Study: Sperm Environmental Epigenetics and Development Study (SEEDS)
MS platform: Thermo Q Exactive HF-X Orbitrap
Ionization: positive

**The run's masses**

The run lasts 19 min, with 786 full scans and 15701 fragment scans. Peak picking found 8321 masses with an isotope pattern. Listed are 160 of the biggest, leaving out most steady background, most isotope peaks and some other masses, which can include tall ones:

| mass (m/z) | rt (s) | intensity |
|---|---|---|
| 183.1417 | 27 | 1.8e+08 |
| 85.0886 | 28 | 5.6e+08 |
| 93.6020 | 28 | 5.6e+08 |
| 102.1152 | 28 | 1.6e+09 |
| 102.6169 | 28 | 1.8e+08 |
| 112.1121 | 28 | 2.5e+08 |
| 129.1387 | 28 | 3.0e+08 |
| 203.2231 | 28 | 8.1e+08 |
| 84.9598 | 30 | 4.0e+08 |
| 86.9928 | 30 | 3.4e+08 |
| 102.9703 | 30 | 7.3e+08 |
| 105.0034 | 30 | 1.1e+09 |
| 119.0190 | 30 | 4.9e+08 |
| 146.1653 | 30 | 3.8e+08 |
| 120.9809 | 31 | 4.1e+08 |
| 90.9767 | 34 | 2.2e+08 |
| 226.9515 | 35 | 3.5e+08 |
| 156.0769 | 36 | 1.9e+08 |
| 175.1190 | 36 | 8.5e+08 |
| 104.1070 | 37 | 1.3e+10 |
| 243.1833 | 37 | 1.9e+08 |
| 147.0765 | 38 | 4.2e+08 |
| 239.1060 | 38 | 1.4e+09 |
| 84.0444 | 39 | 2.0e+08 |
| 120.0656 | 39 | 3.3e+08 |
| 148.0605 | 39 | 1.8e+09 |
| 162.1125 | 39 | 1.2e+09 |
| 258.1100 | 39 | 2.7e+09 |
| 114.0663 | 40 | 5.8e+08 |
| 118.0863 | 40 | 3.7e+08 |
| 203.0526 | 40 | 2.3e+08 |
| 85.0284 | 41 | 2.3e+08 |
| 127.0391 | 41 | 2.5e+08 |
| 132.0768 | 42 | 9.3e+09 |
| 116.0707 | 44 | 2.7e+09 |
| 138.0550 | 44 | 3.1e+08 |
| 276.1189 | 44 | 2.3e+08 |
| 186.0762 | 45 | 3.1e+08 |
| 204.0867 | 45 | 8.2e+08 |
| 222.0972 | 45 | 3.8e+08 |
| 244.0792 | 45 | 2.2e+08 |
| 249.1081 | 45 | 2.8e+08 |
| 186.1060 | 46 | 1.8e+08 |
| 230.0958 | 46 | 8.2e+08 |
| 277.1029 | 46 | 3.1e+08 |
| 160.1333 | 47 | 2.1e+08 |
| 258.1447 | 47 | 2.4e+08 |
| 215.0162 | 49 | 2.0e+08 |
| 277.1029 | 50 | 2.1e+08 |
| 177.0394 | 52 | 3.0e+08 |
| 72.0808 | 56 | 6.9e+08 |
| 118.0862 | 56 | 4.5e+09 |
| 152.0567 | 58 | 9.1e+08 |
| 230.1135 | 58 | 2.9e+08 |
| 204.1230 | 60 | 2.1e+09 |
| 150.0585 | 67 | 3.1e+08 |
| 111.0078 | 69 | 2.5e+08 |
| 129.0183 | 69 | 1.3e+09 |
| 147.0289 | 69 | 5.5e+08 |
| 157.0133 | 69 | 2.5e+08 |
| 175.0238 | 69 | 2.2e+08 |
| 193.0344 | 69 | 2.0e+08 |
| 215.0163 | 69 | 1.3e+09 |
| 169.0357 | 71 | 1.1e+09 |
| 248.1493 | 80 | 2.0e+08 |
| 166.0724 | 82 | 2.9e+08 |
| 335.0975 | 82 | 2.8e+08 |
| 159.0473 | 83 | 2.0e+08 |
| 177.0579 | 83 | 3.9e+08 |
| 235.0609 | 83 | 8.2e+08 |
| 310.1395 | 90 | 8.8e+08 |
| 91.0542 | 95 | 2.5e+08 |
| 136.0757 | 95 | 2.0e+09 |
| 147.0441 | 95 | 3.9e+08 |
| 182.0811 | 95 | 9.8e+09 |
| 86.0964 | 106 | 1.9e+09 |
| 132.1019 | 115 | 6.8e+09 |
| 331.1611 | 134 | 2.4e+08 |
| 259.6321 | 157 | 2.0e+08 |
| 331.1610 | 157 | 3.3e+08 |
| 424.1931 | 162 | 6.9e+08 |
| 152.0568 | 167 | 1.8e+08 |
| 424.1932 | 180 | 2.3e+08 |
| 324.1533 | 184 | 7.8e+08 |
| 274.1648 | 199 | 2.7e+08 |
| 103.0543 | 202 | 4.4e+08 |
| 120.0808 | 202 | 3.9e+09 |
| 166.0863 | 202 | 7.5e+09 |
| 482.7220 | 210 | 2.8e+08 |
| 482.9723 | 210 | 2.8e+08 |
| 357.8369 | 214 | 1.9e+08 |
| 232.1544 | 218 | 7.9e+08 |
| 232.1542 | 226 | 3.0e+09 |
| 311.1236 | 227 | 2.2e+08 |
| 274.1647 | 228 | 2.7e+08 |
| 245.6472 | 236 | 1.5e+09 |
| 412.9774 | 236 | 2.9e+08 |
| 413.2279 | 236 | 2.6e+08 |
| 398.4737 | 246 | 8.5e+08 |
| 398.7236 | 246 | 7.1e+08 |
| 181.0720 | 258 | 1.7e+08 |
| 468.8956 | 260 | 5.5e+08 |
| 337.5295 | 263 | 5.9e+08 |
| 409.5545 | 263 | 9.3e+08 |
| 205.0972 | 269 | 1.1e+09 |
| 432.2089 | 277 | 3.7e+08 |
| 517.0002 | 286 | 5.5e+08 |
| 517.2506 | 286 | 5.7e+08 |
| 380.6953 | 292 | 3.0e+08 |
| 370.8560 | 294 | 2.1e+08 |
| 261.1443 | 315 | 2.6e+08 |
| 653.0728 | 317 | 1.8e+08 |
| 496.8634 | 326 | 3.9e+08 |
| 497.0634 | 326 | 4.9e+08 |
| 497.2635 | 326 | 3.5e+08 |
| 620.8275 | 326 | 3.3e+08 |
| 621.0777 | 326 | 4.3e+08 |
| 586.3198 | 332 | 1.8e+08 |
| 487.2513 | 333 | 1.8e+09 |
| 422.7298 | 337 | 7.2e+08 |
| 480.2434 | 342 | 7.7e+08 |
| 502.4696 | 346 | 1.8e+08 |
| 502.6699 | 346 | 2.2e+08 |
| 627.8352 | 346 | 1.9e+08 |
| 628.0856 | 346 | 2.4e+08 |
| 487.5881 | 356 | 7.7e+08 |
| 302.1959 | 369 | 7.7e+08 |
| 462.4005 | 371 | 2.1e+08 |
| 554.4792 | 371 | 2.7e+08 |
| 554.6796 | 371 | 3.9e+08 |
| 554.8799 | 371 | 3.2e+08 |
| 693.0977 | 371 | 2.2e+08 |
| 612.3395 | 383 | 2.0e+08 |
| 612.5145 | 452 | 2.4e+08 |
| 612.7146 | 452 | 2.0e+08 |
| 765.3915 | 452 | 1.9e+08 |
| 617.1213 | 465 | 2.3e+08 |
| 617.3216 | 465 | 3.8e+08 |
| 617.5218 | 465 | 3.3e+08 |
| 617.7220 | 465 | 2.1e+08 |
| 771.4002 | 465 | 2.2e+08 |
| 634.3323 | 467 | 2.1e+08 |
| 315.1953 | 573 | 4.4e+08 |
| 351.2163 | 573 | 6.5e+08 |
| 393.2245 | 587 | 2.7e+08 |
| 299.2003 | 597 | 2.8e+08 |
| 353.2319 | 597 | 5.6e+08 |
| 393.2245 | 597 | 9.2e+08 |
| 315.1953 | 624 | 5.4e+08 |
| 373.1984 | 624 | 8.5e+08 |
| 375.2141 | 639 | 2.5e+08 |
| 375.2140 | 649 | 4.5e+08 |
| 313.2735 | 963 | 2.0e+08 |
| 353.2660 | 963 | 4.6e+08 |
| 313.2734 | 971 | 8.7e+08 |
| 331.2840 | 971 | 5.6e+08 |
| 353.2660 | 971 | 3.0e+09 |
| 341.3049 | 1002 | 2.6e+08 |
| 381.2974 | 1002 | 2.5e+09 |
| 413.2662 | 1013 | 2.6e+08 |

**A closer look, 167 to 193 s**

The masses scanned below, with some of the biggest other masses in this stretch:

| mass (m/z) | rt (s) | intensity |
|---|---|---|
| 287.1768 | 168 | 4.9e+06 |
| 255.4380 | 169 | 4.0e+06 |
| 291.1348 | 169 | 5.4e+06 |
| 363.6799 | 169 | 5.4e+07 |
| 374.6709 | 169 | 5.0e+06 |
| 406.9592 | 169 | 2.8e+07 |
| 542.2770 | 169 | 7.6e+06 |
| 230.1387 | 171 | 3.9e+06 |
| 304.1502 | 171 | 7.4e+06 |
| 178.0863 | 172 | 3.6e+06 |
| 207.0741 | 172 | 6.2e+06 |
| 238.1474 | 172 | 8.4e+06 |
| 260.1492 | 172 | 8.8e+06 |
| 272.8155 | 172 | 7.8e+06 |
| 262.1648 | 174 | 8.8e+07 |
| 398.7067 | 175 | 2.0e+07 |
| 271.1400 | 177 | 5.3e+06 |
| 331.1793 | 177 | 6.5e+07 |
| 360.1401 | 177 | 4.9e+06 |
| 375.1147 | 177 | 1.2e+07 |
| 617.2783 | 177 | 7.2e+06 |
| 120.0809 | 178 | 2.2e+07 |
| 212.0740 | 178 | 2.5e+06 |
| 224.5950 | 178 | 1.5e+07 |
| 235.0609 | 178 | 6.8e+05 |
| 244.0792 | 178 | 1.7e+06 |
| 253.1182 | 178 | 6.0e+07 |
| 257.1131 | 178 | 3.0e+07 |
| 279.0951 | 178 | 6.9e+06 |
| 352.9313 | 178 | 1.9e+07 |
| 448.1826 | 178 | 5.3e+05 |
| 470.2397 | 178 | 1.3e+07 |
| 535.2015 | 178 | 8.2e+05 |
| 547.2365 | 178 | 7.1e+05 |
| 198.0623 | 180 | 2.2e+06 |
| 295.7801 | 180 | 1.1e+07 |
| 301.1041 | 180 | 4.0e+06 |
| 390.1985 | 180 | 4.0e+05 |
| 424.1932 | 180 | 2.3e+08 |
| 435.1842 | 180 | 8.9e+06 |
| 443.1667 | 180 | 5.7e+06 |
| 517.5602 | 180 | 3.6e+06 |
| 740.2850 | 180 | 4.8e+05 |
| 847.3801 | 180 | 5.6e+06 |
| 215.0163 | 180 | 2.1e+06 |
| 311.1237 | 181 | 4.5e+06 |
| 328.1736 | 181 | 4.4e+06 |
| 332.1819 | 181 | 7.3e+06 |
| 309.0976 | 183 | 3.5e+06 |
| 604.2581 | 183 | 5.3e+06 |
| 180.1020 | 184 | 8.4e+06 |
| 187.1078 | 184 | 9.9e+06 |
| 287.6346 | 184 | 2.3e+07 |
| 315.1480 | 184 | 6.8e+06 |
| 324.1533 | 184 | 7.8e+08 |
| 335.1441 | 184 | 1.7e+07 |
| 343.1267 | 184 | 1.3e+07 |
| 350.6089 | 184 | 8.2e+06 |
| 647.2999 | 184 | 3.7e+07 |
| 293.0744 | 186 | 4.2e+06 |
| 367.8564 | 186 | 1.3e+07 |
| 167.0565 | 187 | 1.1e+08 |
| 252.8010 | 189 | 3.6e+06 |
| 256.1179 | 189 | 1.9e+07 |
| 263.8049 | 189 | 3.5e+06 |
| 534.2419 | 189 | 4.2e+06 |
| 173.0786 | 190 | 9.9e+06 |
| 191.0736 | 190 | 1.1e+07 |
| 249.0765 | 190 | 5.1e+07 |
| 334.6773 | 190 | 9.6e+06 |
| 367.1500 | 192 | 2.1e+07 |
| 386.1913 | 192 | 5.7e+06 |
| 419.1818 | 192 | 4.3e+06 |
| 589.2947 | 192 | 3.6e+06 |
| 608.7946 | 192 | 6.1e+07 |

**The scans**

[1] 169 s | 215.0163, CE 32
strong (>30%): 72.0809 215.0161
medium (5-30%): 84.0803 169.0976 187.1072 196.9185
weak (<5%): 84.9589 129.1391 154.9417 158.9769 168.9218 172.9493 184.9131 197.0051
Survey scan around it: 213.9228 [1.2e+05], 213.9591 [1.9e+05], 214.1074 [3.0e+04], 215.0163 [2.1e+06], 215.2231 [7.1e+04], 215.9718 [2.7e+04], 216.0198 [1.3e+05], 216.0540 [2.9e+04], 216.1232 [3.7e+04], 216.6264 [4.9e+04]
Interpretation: No formula scored well. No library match.

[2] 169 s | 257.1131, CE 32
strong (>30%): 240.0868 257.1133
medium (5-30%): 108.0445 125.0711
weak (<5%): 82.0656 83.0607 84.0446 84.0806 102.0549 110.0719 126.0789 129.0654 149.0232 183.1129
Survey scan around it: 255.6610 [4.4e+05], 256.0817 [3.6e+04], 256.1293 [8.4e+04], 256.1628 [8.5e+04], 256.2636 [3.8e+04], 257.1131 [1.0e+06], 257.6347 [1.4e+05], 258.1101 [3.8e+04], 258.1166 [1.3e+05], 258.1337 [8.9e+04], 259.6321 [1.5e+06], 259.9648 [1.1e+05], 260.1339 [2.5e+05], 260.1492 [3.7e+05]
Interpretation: Composition C11H17N2O5+; not identified further. (p = 1.00).
Peaks: m/z 82.0656 C5H8N+ loss of C6H9NO5 | m/z 83.0607 C4H7N2+ loss of C7H10O5 | m/z 84.0446 C4H6NO+ loss of C7H11NO4 | m/z 102.0549 C4H8NO2+ loss of C7H9NO3 | m/z 108.0445 C6H6NO+ loss of C5H11NO4 | m/z 125.0711 C6H9N2O+ loss of C5H8O4 | m/z 129.0654 C5H9N2O2+ loss of C6H8O3 | m/z 149.0232 C8H5O3+ | m/z 183.1129 C9H15N2O2+ loss of C2H2O3 | m/z 240.0868 C11H14NO5+ loss of NH3 | m/z 257.1133 precursor

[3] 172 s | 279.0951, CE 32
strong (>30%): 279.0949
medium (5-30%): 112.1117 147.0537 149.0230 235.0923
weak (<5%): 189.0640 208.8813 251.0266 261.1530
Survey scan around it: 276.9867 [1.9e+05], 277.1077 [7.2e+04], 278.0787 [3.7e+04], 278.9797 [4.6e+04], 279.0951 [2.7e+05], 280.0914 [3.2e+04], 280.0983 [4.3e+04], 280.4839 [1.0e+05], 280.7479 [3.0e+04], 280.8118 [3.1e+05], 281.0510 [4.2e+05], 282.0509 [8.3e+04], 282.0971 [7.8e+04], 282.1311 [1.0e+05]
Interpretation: Appears at about the same time as scan 2, and the two masses fit one molecule, C11H16N2O5, as [M+H]+ there and [M+Na]+ here. That would make the ion C11H16N2NaO5+.
Peaks: m/z 112.1117 C7H14N+ loss of C4H2NNaO5 | m/z 147.0537 C6H8N2NaO+ loss of C5H8O4 | m/z 149.0230 C8H5O3+ | m/z 189.0640 C8H10N2NaO2+ loss of C3H6O3 | m/z 279.0949 precursor
Structure candidates for C11H16N2O5 [M+Na]+, most likely first: 1-(beta-Ribofuranosyl)-1,4-dihydronicotinamide, NC(=O)C1=CN(C2OC(CO)C(O)C2O)C=CC1 0.33 | O=C(NC1OC(CO)C(O)C1O)C1C=CC=NC1 0.09 | C=C1NC(=O)C(C)=CN1C1OC(CO)C(O)C1O 0.06 | something else 0.52

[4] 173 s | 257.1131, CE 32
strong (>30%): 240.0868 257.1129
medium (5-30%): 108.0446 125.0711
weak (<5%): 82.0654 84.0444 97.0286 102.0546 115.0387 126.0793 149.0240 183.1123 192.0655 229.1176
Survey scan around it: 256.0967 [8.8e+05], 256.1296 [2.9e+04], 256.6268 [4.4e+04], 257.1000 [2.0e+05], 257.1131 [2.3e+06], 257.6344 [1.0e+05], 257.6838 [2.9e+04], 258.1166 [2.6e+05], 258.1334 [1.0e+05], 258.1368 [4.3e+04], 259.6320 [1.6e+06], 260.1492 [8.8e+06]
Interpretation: Composition C11H17N2O5+; not identified further. (p = 1.00).
Peaks: m/z 82.0654 C5H8N+ loss of C6H9NO5 | m/z 108.0446 C6H6NO+ loss of C5H11NO4 | m/z 125.0711 C6H9N2O+ loss of C5H8O4 | m/z 149.0240 C8H5O3+ | m/z 240.0868 C11H14NO5+ loss of NH3 | m/z 257.1129 precursor

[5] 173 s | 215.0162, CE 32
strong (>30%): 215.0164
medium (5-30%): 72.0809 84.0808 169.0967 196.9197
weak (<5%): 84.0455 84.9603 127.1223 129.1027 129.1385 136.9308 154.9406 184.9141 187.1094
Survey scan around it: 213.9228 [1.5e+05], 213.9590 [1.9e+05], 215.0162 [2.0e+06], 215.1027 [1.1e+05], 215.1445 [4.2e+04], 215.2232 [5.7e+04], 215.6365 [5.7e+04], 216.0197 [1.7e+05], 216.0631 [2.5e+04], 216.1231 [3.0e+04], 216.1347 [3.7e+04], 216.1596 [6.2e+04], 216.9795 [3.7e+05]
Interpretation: No formula scored well. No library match.

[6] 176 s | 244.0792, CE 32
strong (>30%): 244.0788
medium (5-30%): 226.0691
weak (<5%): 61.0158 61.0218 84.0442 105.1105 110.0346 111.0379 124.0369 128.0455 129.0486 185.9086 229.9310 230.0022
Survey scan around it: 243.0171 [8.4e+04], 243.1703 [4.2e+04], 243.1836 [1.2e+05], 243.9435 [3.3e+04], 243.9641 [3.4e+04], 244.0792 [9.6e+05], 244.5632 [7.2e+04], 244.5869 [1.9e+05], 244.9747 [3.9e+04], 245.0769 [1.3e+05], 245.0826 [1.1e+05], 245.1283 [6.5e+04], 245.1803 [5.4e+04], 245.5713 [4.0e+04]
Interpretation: Composition C8H15NNaO6+; not identified further. This scan alone may not settle the call.

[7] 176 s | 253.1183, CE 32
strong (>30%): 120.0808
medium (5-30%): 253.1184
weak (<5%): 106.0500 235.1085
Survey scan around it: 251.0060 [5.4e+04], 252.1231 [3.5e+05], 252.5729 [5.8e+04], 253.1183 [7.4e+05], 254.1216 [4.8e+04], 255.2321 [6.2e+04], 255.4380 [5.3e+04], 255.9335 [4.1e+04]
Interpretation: [M+H]+ of C12H16N2O4; probably H-Phe-Ser-OH, NC(Cc1ccccc1)C(=O)NC(CO)C(=O)O or a near isomer. (p = 0.79). Likely class: Carboxylic acids and derivatives.
Peaks: m/z 120.0808 C8H10N+ loss of C4H7NO4 | m/z 253.1184 precursor

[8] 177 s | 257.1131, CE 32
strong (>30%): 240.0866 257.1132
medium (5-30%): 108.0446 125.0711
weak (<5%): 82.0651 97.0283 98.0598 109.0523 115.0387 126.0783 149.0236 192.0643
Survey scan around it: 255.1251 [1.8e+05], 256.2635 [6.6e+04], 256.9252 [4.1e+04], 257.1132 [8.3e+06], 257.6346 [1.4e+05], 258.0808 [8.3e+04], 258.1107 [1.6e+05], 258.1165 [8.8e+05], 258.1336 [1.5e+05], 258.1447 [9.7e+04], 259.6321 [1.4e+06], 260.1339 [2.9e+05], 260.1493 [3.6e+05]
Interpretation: [M+H]+ of C11H16N2O5; best candidate, uncertain: 1-(beta-Ribofuranosyl)-1,4-dihydronicotinamide, NC(=O)C1=CN(C2OC(CO)C(O)C2O)C=CC1. (p = 0.59).
Peaks: m/z 82.0651 C5H8N+ loss of C6H9NO5 | m/z 97.0283 C5H5O2+ loss of C6H12N2O3 | m/z 108.0446 C6H6NO+ loss of C5H11NO4 | m/z 125.0711 C6H9N2O+ loss of C5H8O4 | m/z 149.0236 C8H5O3+ | m/z 240.0866 C11H14NO5+ loss of NH3 | m/z 257.1132 precursor
Structure candidates for C11H16N2O5 [M+H]+, most likely first: 1-(beta-Ribofuranosyl)-1,4-dihydronicotinamide, NC(=O)C1=CN(C2OC(CO)C(O)C2O)C=CC1 0.59 | NC(=O)C1=CN(C2(O)COC(CO)C2O)C=CC1 0.03 | something else 0.38

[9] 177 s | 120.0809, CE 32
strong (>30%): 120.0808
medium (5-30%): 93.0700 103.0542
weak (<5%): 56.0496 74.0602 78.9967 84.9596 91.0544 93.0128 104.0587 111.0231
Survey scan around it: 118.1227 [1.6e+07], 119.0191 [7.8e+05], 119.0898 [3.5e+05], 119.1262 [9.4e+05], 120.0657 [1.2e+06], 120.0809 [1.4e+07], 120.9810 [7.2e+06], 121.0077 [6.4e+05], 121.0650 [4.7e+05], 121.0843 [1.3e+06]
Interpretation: Elutes with scan 7, whose fragments include this mass, so it may be a piece broken off in the ion source. Without that clue: Composition C8H10N+; not identified further. (p = 1.00).
Peaks: m/z 91.0544 C7H7+ loss of CH3N | m/z 93.0700 C7H9+ loss of HCN | m/z 103.0542 C8H7+ loss of NH3 | m/z 120.0808 precursor

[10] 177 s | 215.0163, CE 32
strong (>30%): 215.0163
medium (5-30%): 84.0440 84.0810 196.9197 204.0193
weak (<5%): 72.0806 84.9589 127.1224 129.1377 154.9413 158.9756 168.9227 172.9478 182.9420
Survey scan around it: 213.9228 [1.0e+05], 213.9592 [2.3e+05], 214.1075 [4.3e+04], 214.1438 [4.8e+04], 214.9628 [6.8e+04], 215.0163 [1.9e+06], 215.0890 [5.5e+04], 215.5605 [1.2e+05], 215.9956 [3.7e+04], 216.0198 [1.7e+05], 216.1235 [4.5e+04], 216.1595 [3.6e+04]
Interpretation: No formula scored well. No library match.

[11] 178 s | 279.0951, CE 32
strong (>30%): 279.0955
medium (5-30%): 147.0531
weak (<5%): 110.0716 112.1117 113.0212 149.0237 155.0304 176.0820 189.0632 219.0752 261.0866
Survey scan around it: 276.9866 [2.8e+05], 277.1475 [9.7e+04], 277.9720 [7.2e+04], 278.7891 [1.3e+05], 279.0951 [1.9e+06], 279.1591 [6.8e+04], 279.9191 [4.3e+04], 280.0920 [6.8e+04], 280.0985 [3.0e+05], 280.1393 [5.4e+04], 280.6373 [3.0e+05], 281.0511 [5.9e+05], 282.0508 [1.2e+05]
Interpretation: Elutes with scan 8, and together they fit one molecule, C11H16N2O5, as [M+H]+ there and [M+Na]+ here. The ion is then C11H16N2NaO5+.
Peaks: m/z 112.1117 C7H14N+ loss of C4H2NNaO5 | m/z 113.0212 C3H6NaO3+ loss of C8H10N2O2 | m/z 147.0531 C6H8N2NaO+ loss of C5H8O4 | m/z 149.0237 C8H5O3+ | m/z 189.0632 C8H10N2NaO2+ loss of C3H6O3 | m/z 279.0955 precursor
Structure candidates for C11H16N2O5 [M+Na]+, most likely first: 1-(beta-Ribofuranosyl)-1,4-dihydronicotinamide, NC(=O)C1=CN(C2OC(CO)C(O)C2O)C=CC1 0.34 | O=C(NC1OC(CO)C(O)C1O)C1C=NC=CC1 0.16 | NC(=O)C1(C2OC(CO)C(O)C2O)C=CC=CN1 0.12 | something else 0.38

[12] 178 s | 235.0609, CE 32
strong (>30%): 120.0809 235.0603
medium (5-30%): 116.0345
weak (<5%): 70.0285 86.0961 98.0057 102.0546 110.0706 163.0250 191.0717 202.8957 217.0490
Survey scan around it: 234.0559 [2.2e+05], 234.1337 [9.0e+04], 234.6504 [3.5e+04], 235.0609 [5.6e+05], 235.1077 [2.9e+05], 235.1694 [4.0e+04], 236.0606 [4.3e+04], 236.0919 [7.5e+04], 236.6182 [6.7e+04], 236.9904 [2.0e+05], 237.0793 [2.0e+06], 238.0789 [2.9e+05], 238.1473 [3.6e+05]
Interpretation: By mass alone: 116.0345 C4H6NO3+. Formula candidates: C10H13ClN2NaO+, score 0.10. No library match.

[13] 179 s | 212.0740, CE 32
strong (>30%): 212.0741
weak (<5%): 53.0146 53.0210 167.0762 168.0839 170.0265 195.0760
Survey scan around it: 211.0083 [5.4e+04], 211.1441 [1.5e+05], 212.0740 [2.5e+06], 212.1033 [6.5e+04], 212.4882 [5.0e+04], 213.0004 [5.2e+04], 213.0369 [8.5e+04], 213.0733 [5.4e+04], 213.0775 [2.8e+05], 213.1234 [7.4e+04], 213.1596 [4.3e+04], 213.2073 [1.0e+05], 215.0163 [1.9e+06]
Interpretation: Best ion formula, uncertain: C10H14NO2S+. (p = 0.54).
Peaks: m/z 167.0762 C9H13NS+• | m/z 168.0839 C9H14NS+ loss of CO2 | m/z 170.0265 C7H8NO2S+ loss of C3H6 | m/z 212.0741 precursor

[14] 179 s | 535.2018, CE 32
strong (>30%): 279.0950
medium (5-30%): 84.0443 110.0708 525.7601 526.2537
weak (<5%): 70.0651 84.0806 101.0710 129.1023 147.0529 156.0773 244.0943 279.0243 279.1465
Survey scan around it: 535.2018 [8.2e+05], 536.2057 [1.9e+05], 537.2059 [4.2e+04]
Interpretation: Appears at about the same time as scan 8, and the two masses fit one molecule, C11H16N2O5, as [M+H]+ there and [2M+Na]+ here. That would make the ion C22H32N4NaO10+.
Peaks: m/z 84.0443 C4H6NO+ | m/z 84.0806 C5H10N+ | m/z 101.0710 C4H9N2O+ | m/z 110.0708 C5H8N3+ | m/z 129.1023 C6H13N2O+ | m/z 279.0950 C11H16N2NaO5+

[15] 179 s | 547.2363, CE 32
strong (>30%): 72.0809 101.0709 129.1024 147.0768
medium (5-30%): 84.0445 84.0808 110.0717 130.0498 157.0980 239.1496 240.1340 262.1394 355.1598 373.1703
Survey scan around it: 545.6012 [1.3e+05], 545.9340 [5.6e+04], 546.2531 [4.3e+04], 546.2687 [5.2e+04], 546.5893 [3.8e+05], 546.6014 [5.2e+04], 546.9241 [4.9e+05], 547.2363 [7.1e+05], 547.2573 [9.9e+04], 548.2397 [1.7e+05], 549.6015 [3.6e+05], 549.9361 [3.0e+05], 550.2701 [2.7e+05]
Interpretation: Ion C21H35N6O11+, likely [M+H]+ of C21H34N6O11; structure open. This scan alone may not settle the call. (p = 0.88) The spectrum may be mixed.
Peaks: m/z 72.0809 C4H10N+ | m/z 84.0445 C4H6NO+ | m/z 84.0808 C5H10N+ | m/z 101.0709 C4H9N2O+ | m/z 110.0717 C5H8N3+ | m/z 129.1024 C6H13N2O+ | m/z 130.0498 C5H8NO3+ | m/z 147.0768 C5H11N2O3+ | m/z 157.0980 C7H13N2O2+ | m/z 240.1340 C11H18N3O3+ | m/z 262.1394 C10H20N3O5+ | m/z 355.1598 C14H27O10+ loss of C7H8N6O | m/z 373.1703 C14H29O11+ loss of C7H6N6
Structure candidates for C21H34N6O11 [M+H]+, most likely first: CC(C)C(NC(=O)CNC(=O)C(CC(=O)O)NC(=O)C(N)CCC(=O)O)C(=O)NC(CCC(N)=O)C(=O)O (in silico) 0.11 | something else 0.89

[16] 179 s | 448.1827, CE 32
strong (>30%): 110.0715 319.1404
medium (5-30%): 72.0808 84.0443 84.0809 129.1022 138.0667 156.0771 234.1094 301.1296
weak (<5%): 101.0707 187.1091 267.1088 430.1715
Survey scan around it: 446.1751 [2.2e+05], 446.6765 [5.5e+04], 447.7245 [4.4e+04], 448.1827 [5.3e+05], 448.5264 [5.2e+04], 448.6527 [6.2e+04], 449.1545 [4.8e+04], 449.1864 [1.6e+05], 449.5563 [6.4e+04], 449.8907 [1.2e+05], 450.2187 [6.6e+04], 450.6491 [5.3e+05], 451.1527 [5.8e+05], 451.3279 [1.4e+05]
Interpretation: Ion C20H26N5O7+, likely [M+H]+ of C20H25N5O7; structure open. (p = 0.98).
Peaks: m/z 72.0808 C4H10N+ | m/z 84.0443 C4H6NO+ | m/z 84.0809 C5H10N+ | m/z 110.0715 C5H8N3+ | m/z 129.1022 C6H13N2O+ | m/z 138.0667 C6H8N3O+ | m/z 156.0771 C6H10N3O2+ | m/z 234.1094 C8H16N3O5+ | m/z 301.1296 C15H17N4O3+ loss of C5H9NO4 | m/z 319.1404 C15H19N4O4+ loss of C5H7NO3 | m/z 430.1715 C20H24N5O6+ loss of H2O
Structure candidates for C20H25N5O7 [M+H]+, most likely first: NC(CCC(=O)NC(Cc1cnc[nH]1)C(=O)NC(Cc1ccc(O)cc1)C(=O)O)C(=O)O (in silico) 0.11 | NC(CCC(=O)O)C(=O)NC(Cc1cnc[nH]1)C(=O)NC(Cc1ccc(O)cc1)C(=O)O 0.05 | NC(Cc1cnc[nH]1)C(=O)NC(CCC(=O)O)C(=O)NC(Cc1ccc(O)cc1)C(=O)O 0.05 | NC(CCC(=O)O)C(=O)NC(Cc1ccc(O)cc1)C(=O)NC(Cc1cnc[nH]1)C(=O)O 0.04 | something else 0.75

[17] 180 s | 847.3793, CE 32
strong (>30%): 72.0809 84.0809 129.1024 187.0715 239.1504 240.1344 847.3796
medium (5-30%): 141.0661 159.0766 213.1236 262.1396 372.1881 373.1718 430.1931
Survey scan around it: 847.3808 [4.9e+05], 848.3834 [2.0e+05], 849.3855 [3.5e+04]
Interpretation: Ion C33H55N10O16+, likely [M+H]+ of C33H54N10O16; structure open. (p = 0.84). Likely class: Carboxylic acids and derivatives.
Peaks: m/z 72.0809 C4H10N+ | m/z 84.0809 C5H10N+ | m/z 129.1024 C6H13N2O+ | m/z 141.0661 C6H9N2O2+ | m/z 159.0766 C6H11N2O3+ | m/z 187.0715 C7H11N2O4+ | m/z 213.1236 C10H17N2O3+ | m/z 239.1504 C11H19N4O2+ | m/z 240.1344 C11H18N3O3+ | m/z 262.1396 C10H20N3O5+ | m/z 847.3796 precursor

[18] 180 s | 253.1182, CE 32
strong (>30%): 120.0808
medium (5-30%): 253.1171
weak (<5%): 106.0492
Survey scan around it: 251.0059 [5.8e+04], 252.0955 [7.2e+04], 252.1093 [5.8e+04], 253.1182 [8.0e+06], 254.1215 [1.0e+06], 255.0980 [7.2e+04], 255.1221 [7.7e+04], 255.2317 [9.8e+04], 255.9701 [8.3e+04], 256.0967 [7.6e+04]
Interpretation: Tentatively H-Phe-Ser-OH, NC(Cc1ccccc1)C(=O)NC(CO)C(=O)O or a related isomer (C12H16N2O4, [M+H]+). (p = 0.67). Likely class: Carboxylic acids and derivatives. This scan alone may not settle the call.
Peaks: m/z 120.0808 C8H10N+ loss of C4H7NO4 | m/z 253.1171 precursor

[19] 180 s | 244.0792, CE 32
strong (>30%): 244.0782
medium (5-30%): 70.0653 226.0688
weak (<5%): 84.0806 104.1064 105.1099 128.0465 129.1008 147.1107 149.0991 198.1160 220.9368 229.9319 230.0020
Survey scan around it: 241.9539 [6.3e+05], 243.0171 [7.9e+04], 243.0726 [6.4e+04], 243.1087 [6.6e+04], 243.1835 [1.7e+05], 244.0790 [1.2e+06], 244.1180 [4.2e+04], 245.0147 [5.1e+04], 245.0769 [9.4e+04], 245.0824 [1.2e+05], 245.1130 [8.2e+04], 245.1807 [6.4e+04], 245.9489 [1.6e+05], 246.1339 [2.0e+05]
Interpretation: Best ion formula, uncertain: C8H15NNaO6+. (p = 0.84).
Peaks: m/z 70.0653 C4H8N+ loss of C4H7NaO6 | m/z 84.0806 C5H10N+ loss of C3H5NaO6 | m/z 104.1064 C5H14NO+ loss of C3HNaO5 | m/z 226.0688 C8H13NNaO5+ loss of H2O | m/z 244.0782 precursor
Structure candidates for C8H15NO6 [M+Na]+, most likely first: N-acetylglucosamine, CC(=O)NC1C(O)OC(CO)C(O)C1O 0.13 | something else 0.87

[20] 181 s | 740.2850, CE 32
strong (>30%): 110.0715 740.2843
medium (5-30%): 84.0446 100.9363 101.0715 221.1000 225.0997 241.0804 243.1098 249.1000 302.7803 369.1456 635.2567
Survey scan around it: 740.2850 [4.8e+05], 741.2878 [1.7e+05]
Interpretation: Ion C29H42N9O14+, likely [M+H]+ of C29H41N9O14; structure open. (p = 0.91). Likely class: Polypeptides.
Peaks: m/z 84.0446 C4H6NO+ | m/z 101.0715 C4H9N2O+ | m/z 110.0715 C5H8N3+ | m/z 225.0997 C11H15NO4+• | m/z 241.0804 C8H11N5O4+• | m/z 740.2843 precursor
Structure candidates for C29H41N9O14 [M+H]+, most likely first: NC(=O)CCC(NC(=O)C(CCC(=O)O)NC(=O)C1CCC(=O)N1)C(=O)NC(CCC(=O)O)C(=O)NC(Cc1cnc[nH]1)C(=O)NC(CO)C(=O)O (in silico) 0.15 | something else 0.85

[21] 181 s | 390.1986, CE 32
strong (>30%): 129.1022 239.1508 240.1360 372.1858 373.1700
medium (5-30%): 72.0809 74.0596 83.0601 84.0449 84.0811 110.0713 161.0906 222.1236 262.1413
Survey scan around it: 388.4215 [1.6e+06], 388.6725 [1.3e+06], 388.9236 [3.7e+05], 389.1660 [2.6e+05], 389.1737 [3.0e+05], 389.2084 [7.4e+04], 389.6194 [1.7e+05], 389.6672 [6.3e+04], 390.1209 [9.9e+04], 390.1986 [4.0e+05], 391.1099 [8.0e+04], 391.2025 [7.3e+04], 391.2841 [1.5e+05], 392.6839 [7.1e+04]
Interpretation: Ion C15H28N5O7+, likely [M+H]+ of C15H27N5O7; structure open. (p = 0.98). Likely class: Polypeptides.
Peaks: m/z 72.0809 C4H10N+ | m/z 74.0596 C3H8NO+ | m/z 83.0601 C4H7N2+ | m/z 84.0449 C4H6NO+ | m/z 84.0811 C5H10N+ | m/z 110.0713 C5H8N3+ | m/z 129.1022 C6H13N2O+ | m/z 222.1236 C11H16N3O2+ loss of C4H12N2O5 | m/z 239.1508 C11H19N4O2+ loss of C4H9NO5
Structure candidates for C15H27N5O7 [M+H]+, most likely first: Gln-Lys-Asp, NCCCCC(NC(=O)C(N)CCC(N)=O)C(=O)NC(CC(=O)O)C(=O)O 0.48 | something else 0.52

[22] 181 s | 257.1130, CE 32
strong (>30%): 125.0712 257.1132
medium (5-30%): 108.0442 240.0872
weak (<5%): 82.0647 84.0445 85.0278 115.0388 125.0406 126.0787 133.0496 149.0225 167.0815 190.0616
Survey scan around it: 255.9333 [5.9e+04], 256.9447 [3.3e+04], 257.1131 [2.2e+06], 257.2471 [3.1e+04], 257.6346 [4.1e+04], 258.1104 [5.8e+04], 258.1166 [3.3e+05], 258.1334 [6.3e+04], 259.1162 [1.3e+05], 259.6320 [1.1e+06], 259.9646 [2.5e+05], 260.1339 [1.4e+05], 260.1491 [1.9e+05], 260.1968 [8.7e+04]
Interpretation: [M+H]+ of C11H16N2O5; best candidate, uncertain: 1-(beta-Ribofuranosyl)-1,4-dihydronicotinamide, NC(=O)C1=CN(C2OC(CO)C(O)C2O)C=CC1. (p = 0.56).
Peaks: m/z 108.0442 C6H6NO+ loss of C5H11NO4 | m/z 125.0712 C6H9N2O+ loss of C5H8O4 | m/z 240.0872 C11H14NO5+ loss of NH3 | m/z 257.1132 precursor
Structure candidates for C11H16N2O5 [M+H]+, most likely first: 1-(beta-Ribofuranosyl)-1,4-dihydronicotinamide, NC(=O)C1=CN(C2OC(CO)C(O)C2O)C=CC1 0.56 | NC(=O)C1=CN(C2(O)COC(CO)C2O)C=CC1 0.03 | something else 0.41

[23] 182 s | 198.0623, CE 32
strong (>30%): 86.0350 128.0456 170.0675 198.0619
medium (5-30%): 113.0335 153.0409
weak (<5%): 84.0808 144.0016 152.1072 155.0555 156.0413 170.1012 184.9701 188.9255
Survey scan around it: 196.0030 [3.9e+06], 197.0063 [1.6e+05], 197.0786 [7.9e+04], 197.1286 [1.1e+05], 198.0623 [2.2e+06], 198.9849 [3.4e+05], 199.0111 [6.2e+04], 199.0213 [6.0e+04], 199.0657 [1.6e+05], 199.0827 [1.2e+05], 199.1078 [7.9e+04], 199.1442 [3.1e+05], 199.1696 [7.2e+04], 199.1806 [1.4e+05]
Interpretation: Ion C6H8N5O3+, likely [M+H]+ of C6H7N5O3; structure open. (p = 0.95).
Peaks: m/z 128.0456 C4H6N3O2+ loss of C2H2N2O | m/z 153.0409 C5H5N4O2+ loss of CH3NO | m/z 156.0413 C5H6N3O3+ loss of CH2N2 | m/z 170.0675 C5H8N5O2+ loss of CO | m/z 198.0619 precursor
Structure candidates for C6H7N5O3 [M+H]+, most likely first: CN1C(=O)NC(=O)C12N=C(N)NC2=O 0.08 | CN1C(=O)NC2=NNC=NC2(O)C1=O 0.07 | something else 0.85

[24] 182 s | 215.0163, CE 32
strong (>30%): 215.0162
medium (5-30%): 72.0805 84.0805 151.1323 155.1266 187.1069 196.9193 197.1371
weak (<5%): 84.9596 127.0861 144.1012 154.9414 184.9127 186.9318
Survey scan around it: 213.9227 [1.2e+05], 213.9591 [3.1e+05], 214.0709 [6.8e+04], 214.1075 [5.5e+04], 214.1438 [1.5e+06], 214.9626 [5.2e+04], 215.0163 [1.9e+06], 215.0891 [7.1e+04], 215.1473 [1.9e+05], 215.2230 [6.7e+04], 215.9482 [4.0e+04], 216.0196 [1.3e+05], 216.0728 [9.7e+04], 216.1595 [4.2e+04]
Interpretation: No formula scored well. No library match.

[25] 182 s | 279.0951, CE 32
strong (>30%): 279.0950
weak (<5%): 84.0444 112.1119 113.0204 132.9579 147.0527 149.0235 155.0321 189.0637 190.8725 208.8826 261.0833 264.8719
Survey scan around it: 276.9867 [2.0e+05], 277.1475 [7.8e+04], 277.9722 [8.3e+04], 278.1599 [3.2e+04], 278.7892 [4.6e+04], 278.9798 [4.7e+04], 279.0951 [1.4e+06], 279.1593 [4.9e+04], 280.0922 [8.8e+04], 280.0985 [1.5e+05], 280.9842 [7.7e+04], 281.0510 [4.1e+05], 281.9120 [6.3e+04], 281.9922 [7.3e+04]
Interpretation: Elutes with scan 8, and together they fit one molecule, C11H16N2O5, as [M+H]+ there and [M+Na]+ here. So this ion is probably C11H16N2NaO5+.
Peaks: m/z 84.0444 C4H6NO+ loss of C7H10NNaO4 | m/z 112.1119 C7H14N+ loss of C4H2NNaO5 | m/z 113.0204 C3H6NaO3+ loss of C8H10N2O2 | m/z 147.0527 C6H8N2NaO+ loss of C5H8O4 | m/z 149.0235 C8H5O3+ | m/z 155.0321 C5H8NaO4+ loss of C6H8N2O | m/z 189.0637 C8H10N2NaO2+ loss of C3H6O3 | m/z 279.0950 precursor
Structure candidates for C11H16N2O5 [M+Na]+, most likely first: 1-(beta-Ribofuranosyl)-1,4-dihydronicotinamide, NC(=O)C1=CN(C2OC(CO)C(O)C2O)C=CC1 0.34 | O=C(NC1OC(CO)C(O)C1O)C1C=NC=CC1 0.16 | NC(=O)C1(C2OC(CO)C(O)C2O)C=CC=CN1 0.12 | something else 0.38

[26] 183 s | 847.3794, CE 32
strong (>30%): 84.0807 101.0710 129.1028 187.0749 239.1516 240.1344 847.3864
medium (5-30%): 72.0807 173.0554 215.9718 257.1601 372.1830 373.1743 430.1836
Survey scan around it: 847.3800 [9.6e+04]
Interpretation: By mass alone: 173.0554 C6H9N2O4+, 129.1028 C6H13N2O+, 101.0710 C4H9N2O+, 84.0807 C5H10N+, 72.0807 C4H10N+. No formula scored well. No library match.

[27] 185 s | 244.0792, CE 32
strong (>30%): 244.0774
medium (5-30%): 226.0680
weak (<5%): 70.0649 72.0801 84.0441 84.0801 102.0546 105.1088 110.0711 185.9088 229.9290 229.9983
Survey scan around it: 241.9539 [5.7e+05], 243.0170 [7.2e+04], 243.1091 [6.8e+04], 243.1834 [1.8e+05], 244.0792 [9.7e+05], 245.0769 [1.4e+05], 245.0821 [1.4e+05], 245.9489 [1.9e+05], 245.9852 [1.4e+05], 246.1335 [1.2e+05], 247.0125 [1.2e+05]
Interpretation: Precursor loses H2O to 226.0680. By mass alone: 110.0711 C5H8N3+, 102.0546 C4H8NO2+, 84.0441 C4H6NO+, 70.0649 C4H8N+. No formula scored well. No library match.

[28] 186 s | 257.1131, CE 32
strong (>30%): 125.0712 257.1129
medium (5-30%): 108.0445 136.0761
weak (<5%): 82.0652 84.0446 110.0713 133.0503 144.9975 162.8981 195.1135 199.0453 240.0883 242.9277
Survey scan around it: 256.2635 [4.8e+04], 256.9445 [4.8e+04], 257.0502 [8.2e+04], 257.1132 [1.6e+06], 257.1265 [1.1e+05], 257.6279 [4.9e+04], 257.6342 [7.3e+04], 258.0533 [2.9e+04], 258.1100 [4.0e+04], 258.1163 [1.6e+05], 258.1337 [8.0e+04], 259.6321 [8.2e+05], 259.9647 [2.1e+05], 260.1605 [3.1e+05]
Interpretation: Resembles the [M+H]+ spectrum of 5-Methyluridine (Cc1cn(C2OC(CO)C(O)C2O)c(=O)[nH]c1=O, m/z 259.0925); the precursor differs by +CH2 -O. So [M+H]+ of C11H16N2O5. The scaffold is a hypothesis.
Peaks: m/z 82.0652 C5H8N+ loss of C6H9NO5 | m/z 84.0446 C4H6NO+ loss of C7H11NO4 | m/z 108.0445 C6H6NO+ loss of C5H11NO4 | m/z 125.0712 C6H9N2O+ loss of C5H8O4 | m/z 133.0503 C5H9O4+ loss of C6H8N2O | m/z 257.1129 precursor

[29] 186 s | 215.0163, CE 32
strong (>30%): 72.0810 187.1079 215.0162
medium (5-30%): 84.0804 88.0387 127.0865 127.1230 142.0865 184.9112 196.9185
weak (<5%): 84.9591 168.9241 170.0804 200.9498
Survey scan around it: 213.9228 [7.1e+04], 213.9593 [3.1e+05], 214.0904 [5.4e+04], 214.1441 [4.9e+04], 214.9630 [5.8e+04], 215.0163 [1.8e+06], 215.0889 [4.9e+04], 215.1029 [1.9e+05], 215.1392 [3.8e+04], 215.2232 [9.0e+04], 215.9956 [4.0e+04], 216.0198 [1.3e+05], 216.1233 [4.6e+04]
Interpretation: No formula scored well. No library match.

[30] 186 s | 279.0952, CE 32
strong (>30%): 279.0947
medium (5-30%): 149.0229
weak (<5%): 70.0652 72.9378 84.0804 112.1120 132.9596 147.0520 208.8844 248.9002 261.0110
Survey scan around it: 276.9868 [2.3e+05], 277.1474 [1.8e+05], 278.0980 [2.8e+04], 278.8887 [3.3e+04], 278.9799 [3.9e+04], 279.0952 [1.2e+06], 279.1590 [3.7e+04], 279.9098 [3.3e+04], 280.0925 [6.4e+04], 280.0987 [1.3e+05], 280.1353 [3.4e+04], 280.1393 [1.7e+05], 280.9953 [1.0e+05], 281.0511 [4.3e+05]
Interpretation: Elutes with scan 8, and together they fit one molecule, C11H16N2O5, as [M+H]+ there and [M+Na]+ here. That would make the ion C11H16N2NaO5+.
Peaks: m/z 70.0652 C4H8N+ | m/z 84.0804 C5H10N+ loss of C6H6NNaO5 | m/z 112.1120 C7H14N+ loss of C4H2NNaO5 | m/z 149.0229 C8H5O3+ | m/z 279.0947 precursor
Structure candidates for C11H16N2O5 [M+Na]+, most likely first: 1-(beta-Ribofuranosyl)-1,4-dihydronicotinamide, NC(=O)C1=CN(C2OC(CO)C(O)C2O)C=CC1 0.33 | O=C(NC1OC(CO)C(O)C1O)C1C=CC=NC1 0.09 | C=C1NC(=O)C(C)=CN1C1OC(CO)C(O)C1O 0.06 | something else 0.52

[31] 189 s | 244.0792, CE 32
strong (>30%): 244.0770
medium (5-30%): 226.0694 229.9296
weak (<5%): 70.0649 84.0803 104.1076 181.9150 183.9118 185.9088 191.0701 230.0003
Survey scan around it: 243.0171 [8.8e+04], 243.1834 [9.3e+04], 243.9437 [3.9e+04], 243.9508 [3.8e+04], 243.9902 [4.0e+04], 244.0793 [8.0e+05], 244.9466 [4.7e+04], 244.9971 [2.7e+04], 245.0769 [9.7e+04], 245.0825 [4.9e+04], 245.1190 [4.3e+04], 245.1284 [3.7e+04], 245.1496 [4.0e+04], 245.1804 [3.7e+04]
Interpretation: Precursor loses H2O to 226.0694. By mass alone: 104.1076 C5H14NO+, 84.0803 C5H10N+, 70.0649 C4H8N+. No formula scored well. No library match.

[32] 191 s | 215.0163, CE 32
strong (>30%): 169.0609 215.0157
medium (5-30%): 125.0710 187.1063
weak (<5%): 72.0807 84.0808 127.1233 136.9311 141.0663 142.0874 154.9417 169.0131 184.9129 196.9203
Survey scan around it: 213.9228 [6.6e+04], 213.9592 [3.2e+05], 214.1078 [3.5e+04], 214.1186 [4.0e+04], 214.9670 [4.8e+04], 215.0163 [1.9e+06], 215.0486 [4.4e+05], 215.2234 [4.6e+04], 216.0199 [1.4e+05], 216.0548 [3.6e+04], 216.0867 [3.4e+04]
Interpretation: No formula scored well. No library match.

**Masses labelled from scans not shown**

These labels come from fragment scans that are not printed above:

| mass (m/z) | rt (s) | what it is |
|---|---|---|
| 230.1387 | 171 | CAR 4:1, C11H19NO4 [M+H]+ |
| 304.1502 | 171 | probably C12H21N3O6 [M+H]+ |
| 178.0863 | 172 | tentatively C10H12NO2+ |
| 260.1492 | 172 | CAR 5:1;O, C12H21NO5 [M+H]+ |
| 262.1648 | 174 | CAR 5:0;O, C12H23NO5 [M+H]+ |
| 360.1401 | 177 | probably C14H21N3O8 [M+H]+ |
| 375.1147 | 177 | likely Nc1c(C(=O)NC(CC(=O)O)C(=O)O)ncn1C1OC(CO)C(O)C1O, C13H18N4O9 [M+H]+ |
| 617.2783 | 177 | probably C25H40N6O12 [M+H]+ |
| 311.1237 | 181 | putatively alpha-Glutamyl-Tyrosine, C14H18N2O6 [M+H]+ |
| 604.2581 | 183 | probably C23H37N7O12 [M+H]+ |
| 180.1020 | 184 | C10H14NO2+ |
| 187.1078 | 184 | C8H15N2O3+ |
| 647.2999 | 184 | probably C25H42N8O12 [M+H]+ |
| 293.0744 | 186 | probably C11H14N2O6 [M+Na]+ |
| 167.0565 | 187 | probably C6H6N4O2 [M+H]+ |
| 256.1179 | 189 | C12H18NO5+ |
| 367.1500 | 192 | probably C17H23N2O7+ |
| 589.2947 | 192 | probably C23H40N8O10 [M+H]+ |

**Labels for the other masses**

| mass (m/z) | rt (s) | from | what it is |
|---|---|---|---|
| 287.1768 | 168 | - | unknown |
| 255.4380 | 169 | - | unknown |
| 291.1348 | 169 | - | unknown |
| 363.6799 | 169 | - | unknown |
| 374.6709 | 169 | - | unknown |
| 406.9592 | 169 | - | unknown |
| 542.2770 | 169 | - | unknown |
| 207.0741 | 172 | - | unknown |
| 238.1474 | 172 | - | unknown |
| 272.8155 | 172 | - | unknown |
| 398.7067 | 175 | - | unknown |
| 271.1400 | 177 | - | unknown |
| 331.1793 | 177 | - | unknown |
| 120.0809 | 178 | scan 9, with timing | C8H10N+, probably an in-source fragment of the molecule that gives 253.1182 (likely H-Phe-Ser-OH or an isomer) |
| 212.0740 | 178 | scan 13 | tentatively C10H14NO2S+ |
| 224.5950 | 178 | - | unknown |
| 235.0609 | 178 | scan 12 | unknown |
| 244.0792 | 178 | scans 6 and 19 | probably C8H15NNaO6+ |
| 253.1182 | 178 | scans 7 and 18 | likely H-Phe-Ser-OH or an isomer, C12H16N2O4 [M+H]+ |
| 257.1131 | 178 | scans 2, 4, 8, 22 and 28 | tentatively 1-(beta-Ribofuranosyl)-1,4-dihydronicotinamide, C11H16N2O5 [M+H]+ |
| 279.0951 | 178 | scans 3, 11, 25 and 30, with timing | probably [M+Na]+ of the molecule that gives 257.1131 (C11H16N2O5) |
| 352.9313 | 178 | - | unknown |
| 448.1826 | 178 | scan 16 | probably C20H25N5O7 [M+H]+ |
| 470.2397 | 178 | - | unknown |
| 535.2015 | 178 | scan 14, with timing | probably [2M+Na]+ of the molecule that gives 257.1131 (C11H16N2O5) |
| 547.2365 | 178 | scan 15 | probably C21H34N6O11 [M+H]+ (the spectrum may be mixed) |
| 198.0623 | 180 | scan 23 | probably C6H7N5O3 [M+H]+ |
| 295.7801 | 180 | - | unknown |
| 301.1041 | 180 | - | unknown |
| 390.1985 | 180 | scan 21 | probably C15H27N5O7 [M+H]+ |
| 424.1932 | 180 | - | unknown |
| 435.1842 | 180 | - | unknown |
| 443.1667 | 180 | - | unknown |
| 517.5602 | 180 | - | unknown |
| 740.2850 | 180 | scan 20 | probably C29H41N9O14 [M+H]+ |
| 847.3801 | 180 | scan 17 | probably C33H54N10O16 [M+H]+ |
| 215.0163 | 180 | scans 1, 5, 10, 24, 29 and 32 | unknown |
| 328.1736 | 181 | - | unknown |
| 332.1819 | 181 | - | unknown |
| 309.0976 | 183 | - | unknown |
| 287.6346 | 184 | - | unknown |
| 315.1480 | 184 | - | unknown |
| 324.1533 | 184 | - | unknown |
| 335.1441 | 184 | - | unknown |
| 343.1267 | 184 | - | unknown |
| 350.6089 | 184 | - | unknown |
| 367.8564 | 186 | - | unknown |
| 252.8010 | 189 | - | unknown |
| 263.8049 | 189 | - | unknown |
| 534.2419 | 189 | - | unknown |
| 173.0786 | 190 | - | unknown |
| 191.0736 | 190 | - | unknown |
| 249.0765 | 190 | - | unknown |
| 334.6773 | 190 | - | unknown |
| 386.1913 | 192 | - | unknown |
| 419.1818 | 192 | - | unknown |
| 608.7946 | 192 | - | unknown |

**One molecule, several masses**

- At 178 s, 2 masses probably come from one molecule, likely H-Phe-Ser-OH or an isomer (C12H16N2O4): 253.1182 [M+H]+ and 120.0809 fragment.
- At 178 s, 3 masses probably come from one molecule, tentatively 1-(beta-Ribofuranosyl)-1,4-dihydronicotinamide (C11H16N2O5): 257.1131 [M+H]+, 279.0951 [M+Na]+ and 535.2015 [2M+Na]+.